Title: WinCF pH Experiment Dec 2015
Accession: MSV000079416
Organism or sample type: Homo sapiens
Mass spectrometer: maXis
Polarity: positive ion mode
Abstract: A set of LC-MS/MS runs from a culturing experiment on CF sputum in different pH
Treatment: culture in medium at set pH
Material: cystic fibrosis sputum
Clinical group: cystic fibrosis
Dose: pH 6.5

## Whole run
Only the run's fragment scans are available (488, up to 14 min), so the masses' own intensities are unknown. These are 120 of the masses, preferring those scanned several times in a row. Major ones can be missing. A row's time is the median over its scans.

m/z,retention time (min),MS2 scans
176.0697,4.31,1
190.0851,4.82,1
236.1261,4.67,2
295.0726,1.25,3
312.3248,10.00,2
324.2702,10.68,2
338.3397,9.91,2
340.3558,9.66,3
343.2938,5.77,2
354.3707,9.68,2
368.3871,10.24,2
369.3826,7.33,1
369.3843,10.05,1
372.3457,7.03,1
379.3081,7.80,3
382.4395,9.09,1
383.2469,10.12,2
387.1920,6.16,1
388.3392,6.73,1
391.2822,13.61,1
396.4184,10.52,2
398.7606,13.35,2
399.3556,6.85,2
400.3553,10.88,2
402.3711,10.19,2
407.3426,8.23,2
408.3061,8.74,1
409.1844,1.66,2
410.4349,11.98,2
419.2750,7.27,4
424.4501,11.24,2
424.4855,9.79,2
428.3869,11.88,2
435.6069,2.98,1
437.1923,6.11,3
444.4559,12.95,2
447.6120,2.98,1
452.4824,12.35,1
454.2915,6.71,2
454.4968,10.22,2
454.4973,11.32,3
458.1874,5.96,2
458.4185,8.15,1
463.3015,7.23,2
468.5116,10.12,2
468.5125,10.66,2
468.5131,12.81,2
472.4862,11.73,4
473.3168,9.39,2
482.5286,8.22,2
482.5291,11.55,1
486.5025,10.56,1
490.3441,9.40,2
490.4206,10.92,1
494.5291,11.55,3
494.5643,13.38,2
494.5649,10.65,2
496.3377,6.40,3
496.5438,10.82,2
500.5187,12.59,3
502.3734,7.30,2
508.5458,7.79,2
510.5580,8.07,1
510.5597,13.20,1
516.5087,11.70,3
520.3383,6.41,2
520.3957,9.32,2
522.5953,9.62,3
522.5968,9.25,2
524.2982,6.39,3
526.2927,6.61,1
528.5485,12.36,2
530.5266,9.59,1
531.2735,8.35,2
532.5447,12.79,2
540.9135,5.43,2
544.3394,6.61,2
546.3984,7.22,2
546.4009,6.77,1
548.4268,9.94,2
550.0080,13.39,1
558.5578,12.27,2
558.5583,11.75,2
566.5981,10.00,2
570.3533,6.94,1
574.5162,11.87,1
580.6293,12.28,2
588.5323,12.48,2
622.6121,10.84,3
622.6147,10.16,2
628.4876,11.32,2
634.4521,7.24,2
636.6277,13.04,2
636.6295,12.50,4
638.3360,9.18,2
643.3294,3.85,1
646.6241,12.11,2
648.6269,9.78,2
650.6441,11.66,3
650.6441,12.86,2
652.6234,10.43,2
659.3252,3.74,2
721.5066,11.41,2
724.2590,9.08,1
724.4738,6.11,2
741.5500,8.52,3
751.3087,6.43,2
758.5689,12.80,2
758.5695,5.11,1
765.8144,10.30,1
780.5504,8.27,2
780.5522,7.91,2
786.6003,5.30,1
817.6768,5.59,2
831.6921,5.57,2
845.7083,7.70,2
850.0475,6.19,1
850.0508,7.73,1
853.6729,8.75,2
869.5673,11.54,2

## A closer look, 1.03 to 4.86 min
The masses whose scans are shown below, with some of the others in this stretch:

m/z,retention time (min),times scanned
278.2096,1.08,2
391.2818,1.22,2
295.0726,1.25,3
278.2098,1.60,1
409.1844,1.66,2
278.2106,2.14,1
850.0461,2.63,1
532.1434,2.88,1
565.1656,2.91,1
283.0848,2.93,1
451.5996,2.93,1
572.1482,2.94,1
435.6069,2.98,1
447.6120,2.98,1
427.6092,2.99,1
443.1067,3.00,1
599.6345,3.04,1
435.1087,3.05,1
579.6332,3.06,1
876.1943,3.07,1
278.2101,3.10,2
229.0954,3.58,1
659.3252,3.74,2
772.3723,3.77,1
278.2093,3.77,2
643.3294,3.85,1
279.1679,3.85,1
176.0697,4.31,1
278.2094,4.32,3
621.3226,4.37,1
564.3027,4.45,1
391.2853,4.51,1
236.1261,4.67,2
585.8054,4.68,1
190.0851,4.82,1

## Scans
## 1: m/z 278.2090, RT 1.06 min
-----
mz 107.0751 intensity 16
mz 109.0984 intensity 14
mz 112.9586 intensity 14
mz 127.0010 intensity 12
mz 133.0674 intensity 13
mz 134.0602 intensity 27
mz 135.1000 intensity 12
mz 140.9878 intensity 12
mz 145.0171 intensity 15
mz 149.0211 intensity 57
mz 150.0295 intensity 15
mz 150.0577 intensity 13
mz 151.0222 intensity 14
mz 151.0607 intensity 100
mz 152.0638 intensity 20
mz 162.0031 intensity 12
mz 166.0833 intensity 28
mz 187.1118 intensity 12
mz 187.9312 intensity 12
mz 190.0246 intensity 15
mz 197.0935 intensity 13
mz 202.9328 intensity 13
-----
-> Best ion formula, uncertain: C17H28NO2+. Some main peaks are unassigned, so the spectrum may be mixed.

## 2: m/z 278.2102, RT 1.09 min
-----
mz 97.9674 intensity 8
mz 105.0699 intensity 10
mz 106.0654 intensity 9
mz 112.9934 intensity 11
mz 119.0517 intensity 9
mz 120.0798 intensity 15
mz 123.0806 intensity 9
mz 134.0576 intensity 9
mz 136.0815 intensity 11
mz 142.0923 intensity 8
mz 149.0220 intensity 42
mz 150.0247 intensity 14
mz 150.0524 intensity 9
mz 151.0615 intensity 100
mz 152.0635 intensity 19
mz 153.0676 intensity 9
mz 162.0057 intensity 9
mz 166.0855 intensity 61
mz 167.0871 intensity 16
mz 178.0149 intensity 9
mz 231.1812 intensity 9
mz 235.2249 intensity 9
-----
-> Likely 2-Ethylhexyl 4-(dimethylamino)benzoate, CCCCC(CC)COC(=O)c1ccc(N(C)C)cc1 or a close isomer (C17H27NO2, [M+H]+).
Possible structures for C17H27NO2 [M+H]+ (probability):
- 2-Ethylhexyl 4-(dimethylamino)benzoate, CCCCC(CC)COC(=O)c1ccc(N(C)C)cc1 0.32
- Terbucarb, CNC(=O)Oc1c(C(C)(C)C)cc(C)cc1C(C)(C)C 0.07
- 2-ethylhexyl 3-(dimethylamino)benzoate, CCCCC(CC)COC(=O)c1cccc(N(C)C)c1 0.04
- octyl 4-(dimethylamino)benzoate, CCCCCCCCOC(=O)c1ccc(N(C)C)cc1 0.04
- none of these 0.53
Annotated peaks:
- 105.0699 C8H9+
- 106.0654 C7H8N+
- 120.0798 C8H10N+
- 123.0806 C8H11O+
- 151.0615 C8H9NO2+•
- 166.0855 C9H12NO2+

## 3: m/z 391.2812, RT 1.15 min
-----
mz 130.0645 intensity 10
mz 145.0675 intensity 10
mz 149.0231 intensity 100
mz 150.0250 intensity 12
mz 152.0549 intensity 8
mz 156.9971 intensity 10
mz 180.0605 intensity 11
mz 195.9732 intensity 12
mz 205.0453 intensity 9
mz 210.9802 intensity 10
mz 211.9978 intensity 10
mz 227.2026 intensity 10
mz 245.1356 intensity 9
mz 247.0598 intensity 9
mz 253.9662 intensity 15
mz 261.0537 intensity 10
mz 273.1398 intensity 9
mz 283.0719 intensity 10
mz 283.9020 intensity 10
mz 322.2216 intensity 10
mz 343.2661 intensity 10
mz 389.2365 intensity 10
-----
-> Ion formula C24H39O4+; adduct and structure open. Some main peaks are unassigned, so the spectrum may be mixed.

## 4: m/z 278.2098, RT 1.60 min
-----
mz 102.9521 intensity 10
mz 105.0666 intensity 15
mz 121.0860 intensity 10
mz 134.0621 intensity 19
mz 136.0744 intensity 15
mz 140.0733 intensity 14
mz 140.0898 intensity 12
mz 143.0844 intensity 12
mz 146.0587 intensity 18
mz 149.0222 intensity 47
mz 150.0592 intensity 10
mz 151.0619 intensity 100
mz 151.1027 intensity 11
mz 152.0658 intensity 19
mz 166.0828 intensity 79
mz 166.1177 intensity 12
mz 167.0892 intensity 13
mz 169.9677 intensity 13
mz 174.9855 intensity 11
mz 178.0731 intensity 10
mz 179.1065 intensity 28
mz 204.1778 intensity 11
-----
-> Likely 2-Ethylhexyl 4-(dimethylamino)benzoate, CCCCC(CC)COC(=O)c1ccc(N(C)C)cc1 or a close isomer (C17H27NO2, [M+H]+). Some main peaks are unassigned, so the spectrum may be mixed.

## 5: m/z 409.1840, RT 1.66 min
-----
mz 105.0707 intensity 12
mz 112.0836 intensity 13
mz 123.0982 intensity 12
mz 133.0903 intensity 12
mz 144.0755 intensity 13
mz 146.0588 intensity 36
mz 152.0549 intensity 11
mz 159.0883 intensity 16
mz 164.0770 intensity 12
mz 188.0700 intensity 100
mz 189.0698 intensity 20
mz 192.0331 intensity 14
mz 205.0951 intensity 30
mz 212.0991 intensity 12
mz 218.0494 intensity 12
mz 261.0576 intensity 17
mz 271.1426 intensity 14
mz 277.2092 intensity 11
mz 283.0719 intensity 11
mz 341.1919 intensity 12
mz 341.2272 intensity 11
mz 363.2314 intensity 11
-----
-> Likely formula C22H24N4O4 ([M+H]+, ion C22H25N4O4+).
Annotated peaks:
- 144.0755 C5H10N3O2+
- 146.0588 C9H8NO+
- 188.0700 C11H10NO2+
- 189.0698 C15H9+
- 205.0951 C11H13N2O2+
- 271.1426 C16H19N2O2+
- 283.0719 C15H11N2O4+

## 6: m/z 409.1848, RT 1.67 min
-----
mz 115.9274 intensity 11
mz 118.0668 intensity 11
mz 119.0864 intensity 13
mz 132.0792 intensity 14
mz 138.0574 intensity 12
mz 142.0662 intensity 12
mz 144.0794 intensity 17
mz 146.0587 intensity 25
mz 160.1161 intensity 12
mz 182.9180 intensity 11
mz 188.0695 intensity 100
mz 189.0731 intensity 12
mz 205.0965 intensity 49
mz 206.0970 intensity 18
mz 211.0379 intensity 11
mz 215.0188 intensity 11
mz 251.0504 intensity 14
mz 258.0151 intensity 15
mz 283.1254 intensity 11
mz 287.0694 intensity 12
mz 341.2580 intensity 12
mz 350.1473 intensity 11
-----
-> Likely formula C22H24N4O4 ([M+H]+, ion C22H25N4O4+).
Annotated peaks:
- 132.0792 C9H10N+
- 144.0794 C10H10N+
- 146.0587 C9H8NO+
- 188.0695 C11H10NO2+
- 205.0965 C11H13N2O2+
- 211.0379 C13H7O3+
- 287.0694 C19H11O3+
- 350.1473 C20H20N3O3+

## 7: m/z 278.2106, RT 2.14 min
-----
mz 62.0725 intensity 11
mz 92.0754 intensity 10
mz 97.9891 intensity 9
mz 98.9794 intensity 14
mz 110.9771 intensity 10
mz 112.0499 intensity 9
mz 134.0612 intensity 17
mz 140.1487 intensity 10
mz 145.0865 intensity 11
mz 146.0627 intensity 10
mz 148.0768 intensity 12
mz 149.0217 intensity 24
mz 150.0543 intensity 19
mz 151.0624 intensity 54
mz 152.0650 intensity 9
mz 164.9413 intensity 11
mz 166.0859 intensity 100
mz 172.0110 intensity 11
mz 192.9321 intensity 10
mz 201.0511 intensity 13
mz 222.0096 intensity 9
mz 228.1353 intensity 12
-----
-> Tentatively 2-Ethylhexyl 4-(dimethylamino)benzoate, CCCCC(CC)COC(=O)c1ccc(N(C)C)cc1 (C17H27NO2, [M+H]+). Class: Benzene and substituted derivatives.
Possible structures for C17H27NO2 [M+H]+ (probability):
- 2-Ethylhexyl 4-(dimethylamino)benzoate, CCCCC(CC)COC(=O)c1ccc(N(C)C)cc1 0.56
- Terbucarb, CNC(=O)Oc1c(C(C)(C)C)cc(C)cc1C(C)(C)C 0.21
- none of these 0.23
Annotated peaks:
- 150.0543 C8H8NO2+
- 151.0624 C8H9NO2+•
- 166.0859 C9H12NO2+

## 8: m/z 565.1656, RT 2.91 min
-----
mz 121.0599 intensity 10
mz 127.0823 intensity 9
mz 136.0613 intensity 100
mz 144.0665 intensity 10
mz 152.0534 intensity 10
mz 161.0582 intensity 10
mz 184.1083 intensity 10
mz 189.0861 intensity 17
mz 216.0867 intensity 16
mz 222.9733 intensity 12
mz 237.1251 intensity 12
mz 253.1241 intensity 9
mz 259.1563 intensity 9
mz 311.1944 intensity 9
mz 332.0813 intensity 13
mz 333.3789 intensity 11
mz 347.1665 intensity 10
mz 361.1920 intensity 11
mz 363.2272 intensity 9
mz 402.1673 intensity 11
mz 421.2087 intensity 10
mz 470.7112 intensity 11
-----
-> Best ion formula, uncertain: C20H26N10O8P+. A better scan would help confirm this.
Possible structures for C20H25N10O8P [M+H]+ (probability):
- dApdA, Nc1ncnc2c1ncn2C1CC(O)C(COP(=O)(O)OC2CC(n3cnc4c(N)ncnc43)OC2CO)O1 0.13
- Nc1ncnc2c1ncn2C1CC(O)C(COP(=O)(O)OCC2OC(n3cnc4c(N)ncnc43)CC2O)O1 0.08
- Nc1ncnc2c1ncn2C1CC(O)C(COP(=O)(O)OC2CC(CO)OC2n2cnc3c(N)ncnc32)O1 0.07
- Cc1cn(C2CC(N=[N+]=[N-])C(COP(=O)(O)OCC3CCC(n4cnc5c(N)ncnc54)O3)O2)c(=O)[nH]c1=O 0.04
- none of these 0.68
Annotated peaks:
- 121.0599 C3H9N2O3+
- 136.0613 C5H6N5+
- 222.9733 C4H4N2O7P+

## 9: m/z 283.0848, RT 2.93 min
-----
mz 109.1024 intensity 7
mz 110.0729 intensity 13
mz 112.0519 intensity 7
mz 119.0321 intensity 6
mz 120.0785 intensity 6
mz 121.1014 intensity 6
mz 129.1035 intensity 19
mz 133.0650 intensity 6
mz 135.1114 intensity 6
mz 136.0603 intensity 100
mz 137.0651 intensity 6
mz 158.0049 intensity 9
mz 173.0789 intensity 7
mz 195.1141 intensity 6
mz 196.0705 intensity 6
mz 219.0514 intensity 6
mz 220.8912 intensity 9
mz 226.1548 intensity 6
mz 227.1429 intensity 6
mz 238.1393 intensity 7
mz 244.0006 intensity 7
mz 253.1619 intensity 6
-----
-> Low-mass fragments fit 121.1014 C9H13+. No confident formula. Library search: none.

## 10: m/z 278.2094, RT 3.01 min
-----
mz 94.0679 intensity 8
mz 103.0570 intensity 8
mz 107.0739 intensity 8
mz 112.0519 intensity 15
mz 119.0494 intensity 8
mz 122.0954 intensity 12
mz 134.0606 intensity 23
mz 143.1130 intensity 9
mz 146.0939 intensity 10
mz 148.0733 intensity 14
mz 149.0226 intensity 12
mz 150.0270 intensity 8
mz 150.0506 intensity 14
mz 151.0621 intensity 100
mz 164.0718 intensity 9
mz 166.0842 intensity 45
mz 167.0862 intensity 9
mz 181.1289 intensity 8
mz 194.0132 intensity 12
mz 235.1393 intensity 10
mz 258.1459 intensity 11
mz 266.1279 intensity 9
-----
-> Tentatively 2-Ethylhexyl 4-(dimethylamino)benzoate, CCCCC(CC)COC(=O)c1ccc(N(C)C)cc1 or a related isomer (C17H27NO2, [M+H]+).
Possible structures for C17H27NO2 [M+H]+ (probability):
- 2-Ethylhexyl 4-(dimethylamino)benzoate, CCCCC(CC)COC(=O)c1ccc(N(C)C)cc1 0.24
- Terbucarb, CNC(=O)Oc1c(C(C)(C)C)cc(C)cc1C(C)(C)C 0.03
- none of these 0.73
Annotated peaks:
- 119.0494 C8H7O+
- 122.0954 C8H12N+
- 134.0606 C8H8NO+
- 151.0621 C8H9NO2+•

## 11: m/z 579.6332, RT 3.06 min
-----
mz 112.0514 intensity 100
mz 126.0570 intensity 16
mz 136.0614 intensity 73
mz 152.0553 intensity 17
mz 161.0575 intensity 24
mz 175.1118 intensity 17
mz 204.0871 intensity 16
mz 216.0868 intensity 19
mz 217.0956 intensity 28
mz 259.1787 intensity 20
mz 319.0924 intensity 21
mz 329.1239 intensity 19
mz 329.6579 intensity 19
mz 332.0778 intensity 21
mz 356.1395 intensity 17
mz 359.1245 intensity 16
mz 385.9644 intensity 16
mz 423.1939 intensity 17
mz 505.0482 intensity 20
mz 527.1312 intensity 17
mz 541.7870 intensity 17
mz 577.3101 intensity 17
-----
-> No confident formula. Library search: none.

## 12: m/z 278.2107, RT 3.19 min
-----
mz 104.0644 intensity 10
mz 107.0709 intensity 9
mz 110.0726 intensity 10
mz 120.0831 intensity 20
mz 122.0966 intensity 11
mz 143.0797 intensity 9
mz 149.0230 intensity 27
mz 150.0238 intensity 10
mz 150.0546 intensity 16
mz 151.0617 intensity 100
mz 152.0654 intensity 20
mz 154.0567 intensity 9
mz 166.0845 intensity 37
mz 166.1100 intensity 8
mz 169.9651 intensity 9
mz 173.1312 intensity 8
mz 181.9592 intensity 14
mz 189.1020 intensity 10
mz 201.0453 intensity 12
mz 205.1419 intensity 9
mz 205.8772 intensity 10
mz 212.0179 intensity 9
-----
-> Tentatively 2-Ethylhexyl 4-(dimethylamino)benzoate, CCCCC(CC)COC(=O)c1ccc(N(C)C)cc1 or a related isomer (C17H27NO2, [M+H]+). Class: Benzene and substituted derivatives.
Possible structures for C17H27NO2 [M+H]+ (probability):
- 2-Ethylhexyl 4-(dimethylamino)benzoate, CCCCC(CC)COC(=O)c1ccc(N(C)C)cc1 0.24
- 2-ethylhexyl 3-(dimethylamino)benzoate, CCCCC(CC)COC(=O)c1cccc(N(C)C)c1 0.05
- octyl 4-(dimethylamino)benzoate, CCCCCCCCOC(=O)c1ccc(N(C)C)cc1 0.04
- none of these 0.67
Annotated peaks:
- 122.0966 C8H12N+
- 150.0546 C8H8NO2+
- 151.0617 C8H9NO2+•
- 166.0845 C9H12NO2+
- 173.1312 C13H17+

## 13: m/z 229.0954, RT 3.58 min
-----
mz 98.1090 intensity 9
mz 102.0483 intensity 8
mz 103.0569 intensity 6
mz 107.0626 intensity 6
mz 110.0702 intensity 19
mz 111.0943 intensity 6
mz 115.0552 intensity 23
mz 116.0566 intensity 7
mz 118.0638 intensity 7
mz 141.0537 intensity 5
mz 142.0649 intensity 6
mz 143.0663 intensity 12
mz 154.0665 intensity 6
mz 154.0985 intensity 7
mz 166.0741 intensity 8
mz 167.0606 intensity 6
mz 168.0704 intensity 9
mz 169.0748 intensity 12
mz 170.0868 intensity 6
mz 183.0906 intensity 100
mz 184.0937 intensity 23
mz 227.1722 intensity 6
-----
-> Likely formula C13H12N2O2 ([M+H]+, ion C13H13N2O2+).
Annotated peaks:
- 118.0638 C8H8N+
- 142.0649 C10H8N+
- 167.0606 C11H7N2+
- 169.0748 C11H9N2+
- 183.0906 C12H11N2+

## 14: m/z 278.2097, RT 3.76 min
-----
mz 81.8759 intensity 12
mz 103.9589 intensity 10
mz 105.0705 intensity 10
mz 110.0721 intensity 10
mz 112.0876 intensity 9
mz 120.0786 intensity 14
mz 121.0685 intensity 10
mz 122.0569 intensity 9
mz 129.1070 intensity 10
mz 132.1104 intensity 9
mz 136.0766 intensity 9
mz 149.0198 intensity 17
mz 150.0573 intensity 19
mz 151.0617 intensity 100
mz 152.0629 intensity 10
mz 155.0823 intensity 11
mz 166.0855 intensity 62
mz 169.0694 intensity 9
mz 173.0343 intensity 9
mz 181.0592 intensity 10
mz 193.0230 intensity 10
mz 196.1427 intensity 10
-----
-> Tentatively 2-Ethylhexyl 4-(dimethylamino)benzoate, CCCCC(CC)COC(=O)c1ccc(N(C)C)cc1 or a related isomer (C17H27NO2, [M+H]+).
Possible structures for C17H27NO2 [M+H]+ (probability):
- 2-Ethylhexyl 4-(dimethylamino)benzoate, CCCCC(CC)COC(=O)c1ccc(N(C)C)cc1 0.09
- Terbucarb, CNC(=O)Oc1c(C(C)(C)C)cc(C)cc1C(C)(C)C 0.03
- none of these 0.88
Annotated peaks:
- 105.0705 C8H9+
- 151.0617 C8H9NO2+•
- 166.0855 C9H12NO2+

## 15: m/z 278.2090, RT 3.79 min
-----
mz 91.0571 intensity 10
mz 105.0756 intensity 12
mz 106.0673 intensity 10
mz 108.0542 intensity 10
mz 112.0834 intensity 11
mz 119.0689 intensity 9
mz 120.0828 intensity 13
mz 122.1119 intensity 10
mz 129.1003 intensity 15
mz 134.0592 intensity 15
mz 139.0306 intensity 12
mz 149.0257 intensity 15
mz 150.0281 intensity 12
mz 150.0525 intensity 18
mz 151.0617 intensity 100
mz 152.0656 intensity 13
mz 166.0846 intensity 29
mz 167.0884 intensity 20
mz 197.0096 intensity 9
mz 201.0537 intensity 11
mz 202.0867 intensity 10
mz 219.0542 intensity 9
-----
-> Likely formula C17H27NO2 ([M+H]+, ion C17H28NO2+).

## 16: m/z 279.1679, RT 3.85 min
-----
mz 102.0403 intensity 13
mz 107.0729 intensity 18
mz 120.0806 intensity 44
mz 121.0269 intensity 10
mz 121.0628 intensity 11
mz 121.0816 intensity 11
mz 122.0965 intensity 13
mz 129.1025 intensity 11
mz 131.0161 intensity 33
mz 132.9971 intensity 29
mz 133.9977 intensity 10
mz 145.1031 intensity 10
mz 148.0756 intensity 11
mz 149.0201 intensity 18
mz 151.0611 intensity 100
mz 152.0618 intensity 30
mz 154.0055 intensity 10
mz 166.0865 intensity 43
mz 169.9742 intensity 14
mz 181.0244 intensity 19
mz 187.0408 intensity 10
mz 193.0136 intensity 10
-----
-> Best ion formula, uncertain: C15H23N2O3+.
Annotated peaks:
- 107.0729 C7H9N+•
- 120.0806 C8H10N+
- 121.0269 C7H5O2+
- 122.0965 C8H12N+
- 129.1025 C6H13N2O+
- 148.0756 C9H10NO+
- 151.0611 C8H9NO2+•
- 166.0865 C9H12NO2+

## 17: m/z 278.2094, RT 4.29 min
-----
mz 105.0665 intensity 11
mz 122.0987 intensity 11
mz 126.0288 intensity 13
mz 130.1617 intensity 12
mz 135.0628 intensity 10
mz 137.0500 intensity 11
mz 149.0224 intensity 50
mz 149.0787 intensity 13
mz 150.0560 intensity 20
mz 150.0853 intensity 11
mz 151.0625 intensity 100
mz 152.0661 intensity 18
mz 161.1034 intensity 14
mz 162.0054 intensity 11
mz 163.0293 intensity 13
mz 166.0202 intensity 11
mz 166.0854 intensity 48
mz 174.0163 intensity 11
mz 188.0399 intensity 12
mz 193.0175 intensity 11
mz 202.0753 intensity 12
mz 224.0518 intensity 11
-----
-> Likely 2-Ethylhexyl 4-(dimethylamino)benzoate, CCCCC(CC)COC(=O)c1ccc(N(C)C)cc1 or a close isomer (C17H27NO2, [M+H]+). Some main peaks are unassigned, so the spectrum may be mixed.

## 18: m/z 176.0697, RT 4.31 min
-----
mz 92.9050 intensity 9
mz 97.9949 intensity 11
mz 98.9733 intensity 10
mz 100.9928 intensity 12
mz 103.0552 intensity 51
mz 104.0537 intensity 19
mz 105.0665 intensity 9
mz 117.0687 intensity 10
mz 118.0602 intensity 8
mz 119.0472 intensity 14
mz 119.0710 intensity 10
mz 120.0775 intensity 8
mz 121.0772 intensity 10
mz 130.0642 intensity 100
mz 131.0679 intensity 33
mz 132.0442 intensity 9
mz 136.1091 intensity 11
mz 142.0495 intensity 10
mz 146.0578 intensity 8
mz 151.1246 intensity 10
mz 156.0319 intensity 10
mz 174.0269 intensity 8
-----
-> Likely formula C10H9NO2 ([M+H]+, ion C10H10NO2+).

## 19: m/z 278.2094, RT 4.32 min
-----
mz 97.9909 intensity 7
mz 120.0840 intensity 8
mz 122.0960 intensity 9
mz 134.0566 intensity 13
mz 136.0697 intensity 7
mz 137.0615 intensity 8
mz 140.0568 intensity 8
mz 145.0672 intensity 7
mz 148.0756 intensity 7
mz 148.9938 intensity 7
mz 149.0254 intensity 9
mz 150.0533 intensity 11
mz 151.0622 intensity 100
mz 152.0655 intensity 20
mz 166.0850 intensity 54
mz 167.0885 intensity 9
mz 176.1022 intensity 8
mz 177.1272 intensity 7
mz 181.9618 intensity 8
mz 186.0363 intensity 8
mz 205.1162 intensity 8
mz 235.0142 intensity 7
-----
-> Likely 2-Ethylhexyl 4-(dimethylamino)benzoate, CCCCC(CC)COC(=O)c1ccc(N(C)C)cc1 or a close isomer (C17H27NO2, [M+H]+).
Possible structures for C17H27NO2 [M+H]+ (probability):
- 2-Ethylhexyl 4-(dimethylamino)benzoate, CCCCC(CC)COC(=O)c1ccc(N(C)C)cc1 0.32
- 2-ethylhexyl 3-(dimethylamino)benzoate, CCCCC(CC)COC(=O)c1cccc(N(C)C)c1 0.05
- Terbucarb, CNC(=O)Oc1c(C(C)(C)C)cc(C)cc1C(C)(C)C 0.03
- octyl 4-(dimethylamino)benzoate, CCCCCCCCOC(=O)c1ccc(N(C)C)cc1 0.03
- none of these 0.57
Annotated peaks:
- 122.0960 C8H12N+
- 148.0756 C9H10NO+
- 150.0533 C8H8NO2+
- 151.0622 C8H9NO2+•
- 166.0850 C9H12NO2+
- 177.1272 C12H17O+

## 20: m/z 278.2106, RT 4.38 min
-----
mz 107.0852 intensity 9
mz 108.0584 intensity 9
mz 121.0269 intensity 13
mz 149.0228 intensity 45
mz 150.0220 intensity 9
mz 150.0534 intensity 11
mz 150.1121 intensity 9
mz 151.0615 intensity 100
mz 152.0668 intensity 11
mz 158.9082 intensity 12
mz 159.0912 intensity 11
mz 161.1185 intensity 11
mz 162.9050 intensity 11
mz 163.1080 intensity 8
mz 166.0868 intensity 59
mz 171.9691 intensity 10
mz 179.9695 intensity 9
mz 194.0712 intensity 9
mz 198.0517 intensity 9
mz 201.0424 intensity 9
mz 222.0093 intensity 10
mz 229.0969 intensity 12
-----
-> Tentatively 2-Ethylhexyl 4-(dimethylamino)benzoate, CCCCC(CC)COC(=O)c1ccc(N(C)C)cc1 or a related isomer (C17H27NO2, [M+H]+).
Possible structures for C17H27NO2 [M+H]+ (probability):
- 2-Ethylhexyl 4-(dimethylamino)benzoate, CCCCC(CC)COC(=O)c1ccc(N(C)C)cc1 0.24
- Terbucarb, CNC(=O)Oc1c(C(C)(C)C)cc(C)cc1C(C)(C)C 0.08
- octyl 4-(dimethylamino)benzoate, CCCCCCCCOC(=O)c1ccc(N(C)C)cc1 0.03
- none of these 0.65
Annotated peaks:
- 107.0852 C8H11+
- 121.0269 C7H5O2+
- 150.0534 C8H8NO2+
- 151.0615 C8H9NO2+•
- 161.1185 C11H15N+•
- 166.0868 C9H12NO2+

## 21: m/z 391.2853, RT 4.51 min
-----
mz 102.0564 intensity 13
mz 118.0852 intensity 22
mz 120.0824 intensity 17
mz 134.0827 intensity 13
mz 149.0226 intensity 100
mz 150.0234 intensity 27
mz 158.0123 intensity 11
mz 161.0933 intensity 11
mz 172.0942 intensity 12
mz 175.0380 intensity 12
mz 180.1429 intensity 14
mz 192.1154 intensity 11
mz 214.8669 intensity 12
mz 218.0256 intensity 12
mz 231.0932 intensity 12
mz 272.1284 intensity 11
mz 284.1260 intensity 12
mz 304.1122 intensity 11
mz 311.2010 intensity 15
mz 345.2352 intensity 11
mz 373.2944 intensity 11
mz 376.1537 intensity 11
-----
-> Low-mass fragments fit 118.0852 C5H12NO2+. No confident formula. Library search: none.

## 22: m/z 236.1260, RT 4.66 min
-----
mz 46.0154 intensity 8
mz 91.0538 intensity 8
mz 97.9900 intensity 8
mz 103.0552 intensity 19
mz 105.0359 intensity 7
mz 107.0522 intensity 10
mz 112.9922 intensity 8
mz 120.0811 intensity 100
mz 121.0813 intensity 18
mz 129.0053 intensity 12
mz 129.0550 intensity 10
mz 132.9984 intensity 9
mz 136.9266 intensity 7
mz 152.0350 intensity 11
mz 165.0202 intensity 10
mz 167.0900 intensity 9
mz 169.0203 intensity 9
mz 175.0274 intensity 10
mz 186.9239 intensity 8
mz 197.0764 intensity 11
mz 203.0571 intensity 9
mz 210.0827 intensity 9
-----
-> Likely formula C13H17NO3 ([M+H]+, ion C13H18NO3+). Class: Carboxylic acids and derivatives.
Possible structures for C13H17NO3 [M+H]+ (probability):
- Phe-C4:0, CCCC(=O)NC(Cc1ccccc1)C(=O)O 0.20
- 2-(2-methylpropanoylamino)-3-phenylpropanoic acid, CC(C)C(=O)NC(Cc1ccccc1)C(=O)O 0.04
- none of these 0.76
Annotated peaks:
- 91.0538 C7H7+
- 120.0811 C8H10N+
- 129.0550 C6H9O3+

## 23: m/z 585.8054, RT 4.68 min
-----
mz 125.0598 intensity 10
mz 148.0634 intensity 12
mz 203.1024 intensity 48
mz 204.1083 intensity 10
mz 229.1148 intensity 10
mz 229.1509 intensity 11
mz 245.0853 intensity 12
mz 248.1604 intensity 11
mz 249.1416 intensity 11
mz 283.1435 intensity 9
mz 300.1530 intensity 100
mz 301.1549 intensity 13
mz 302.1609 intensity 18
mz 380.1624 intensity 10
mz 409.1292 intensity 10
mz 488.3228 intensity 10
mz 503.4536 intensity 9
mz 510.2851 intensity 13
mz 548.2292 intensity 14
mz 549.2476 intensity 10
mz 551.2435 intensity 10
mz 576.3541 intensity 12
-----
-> Low-mass fragments fit 125.0598 C7H9O2+. No confident formula. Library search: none.

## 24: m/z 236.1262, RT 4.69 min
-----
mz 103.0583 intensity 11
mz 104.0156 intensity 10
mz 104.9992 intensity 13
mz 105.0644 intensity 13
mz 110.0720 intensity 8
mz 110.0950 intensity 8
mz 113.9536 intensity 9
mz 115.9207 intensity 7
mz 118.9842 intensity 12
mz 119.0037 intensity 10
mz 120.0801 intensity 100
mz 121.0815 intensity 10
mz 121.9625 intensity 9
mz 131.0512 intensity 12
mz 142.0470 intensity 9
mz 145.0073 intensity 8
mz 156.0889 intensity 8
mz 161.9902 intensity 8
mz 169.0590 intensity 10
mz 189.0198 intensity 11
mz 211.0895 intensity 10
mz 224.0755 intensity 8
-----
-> Likely formula C13H17NO3 ([M+H]+, ion C13H18NO3+). Some main peaks are unassigned, so the spectrum may be mixed.

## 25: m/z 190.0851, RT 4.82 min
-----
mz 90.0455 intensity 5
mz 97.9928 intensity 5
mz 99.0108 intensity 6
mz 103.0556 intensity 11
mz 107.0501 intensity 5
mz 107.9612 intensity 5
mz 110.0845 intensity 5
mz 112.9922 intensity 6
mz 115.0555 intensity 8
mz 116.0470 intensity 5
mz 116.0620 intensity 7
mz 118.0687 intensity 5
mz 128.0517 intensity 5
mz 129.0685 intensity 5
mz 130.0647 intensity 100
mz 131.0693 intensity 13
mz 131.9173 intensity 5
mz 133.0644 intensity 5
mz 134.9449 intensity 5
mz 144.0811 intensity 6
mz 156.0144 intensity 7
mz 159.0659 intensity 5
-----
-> Likely formula C11H11NO2 ([M+H]+, ion C11H12NO2+).
Annotated peaks:
- 129.0685 C10H9+
- 130.0647 C9H8N+
- 133.0644 C9H9O+
- 144.0811 C10H10N+

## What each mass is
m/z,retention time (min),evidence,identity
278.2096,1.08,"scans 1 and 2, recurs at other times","likely 2-Ethylhexyl 4-(dimethylamino)benzoate or an isomer, C17H27NO2 [M+H]+ (perhaps background, or a peak's tail)"
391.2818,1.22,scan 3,probably C24H39O4+ (the spectrum may be mixed)
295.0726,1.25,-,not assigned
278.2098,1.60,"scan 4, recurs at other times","likely 2-Ethylhexyl 4-(dimethylamino)benzoate or an isomer, C17H27NO2 [M+H]+ (the spectrum may be mixed) (perhaps background, or a peak's tail)"
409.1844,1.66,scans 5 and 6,probably C22H24N4O4 [M+H]+
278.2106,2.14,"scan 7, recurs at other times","tentatively 2-Ethylhexyl 4-(dimethylamino)benzoate, C17H27NO2 [M+H]+ (perhaps background, or a peak's tail)"
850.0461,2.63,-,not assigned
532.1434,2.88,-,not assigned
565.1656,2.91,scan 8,tentatively C20H26N10O8P+
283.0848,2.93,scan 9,not assigned
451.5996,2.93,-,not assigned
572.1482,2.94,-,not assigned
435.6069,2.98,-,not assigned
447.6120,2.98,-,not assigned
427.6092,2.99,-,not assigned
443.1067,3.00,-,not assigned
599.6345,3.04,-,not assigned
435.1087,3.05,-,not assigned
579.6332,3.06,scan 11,not assigned
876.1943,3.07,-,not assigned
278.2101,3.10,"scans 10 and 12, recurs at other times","tentatively 2-Ethylhexyl 4-(dimethylamino)benzoate or an isomer, C17H27NO2 [M+H]+ (perhaps background, or a peak's tail)"
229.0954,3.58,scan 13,probably C13H12N2O2 [M+H]+
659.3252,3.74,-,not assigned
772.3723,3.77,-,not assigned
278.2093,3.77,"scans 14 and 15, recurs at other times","tentatively 2-Ethylhexyl 4-(dimethylamino)benzoate or an isomer, C17H27NO2 [M+H]+ (perhaps background, or a peak's tail)"
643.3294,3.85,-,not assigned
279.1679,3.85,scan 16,tentatively C15H23N2O3+
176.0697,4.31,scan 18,probably C10H9NO2 [M+H]+
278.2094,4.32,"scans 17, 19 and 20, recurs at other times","likely 2-Ethylhexyl 4-(dimethylamino)benzoate or an isomer, C17H27NO2 [M+H]+ (the spectrum may be mixed) (perhaps background, or a peak's tail)"
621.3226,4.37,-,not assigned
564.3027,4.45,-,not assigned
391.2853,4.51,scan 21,not assigned
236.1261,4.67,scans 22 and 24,probably C13H17NO3 [M+H]+
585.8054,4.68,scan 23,not assigned
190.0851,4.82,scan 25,probably C11H11NO2 [M+H]+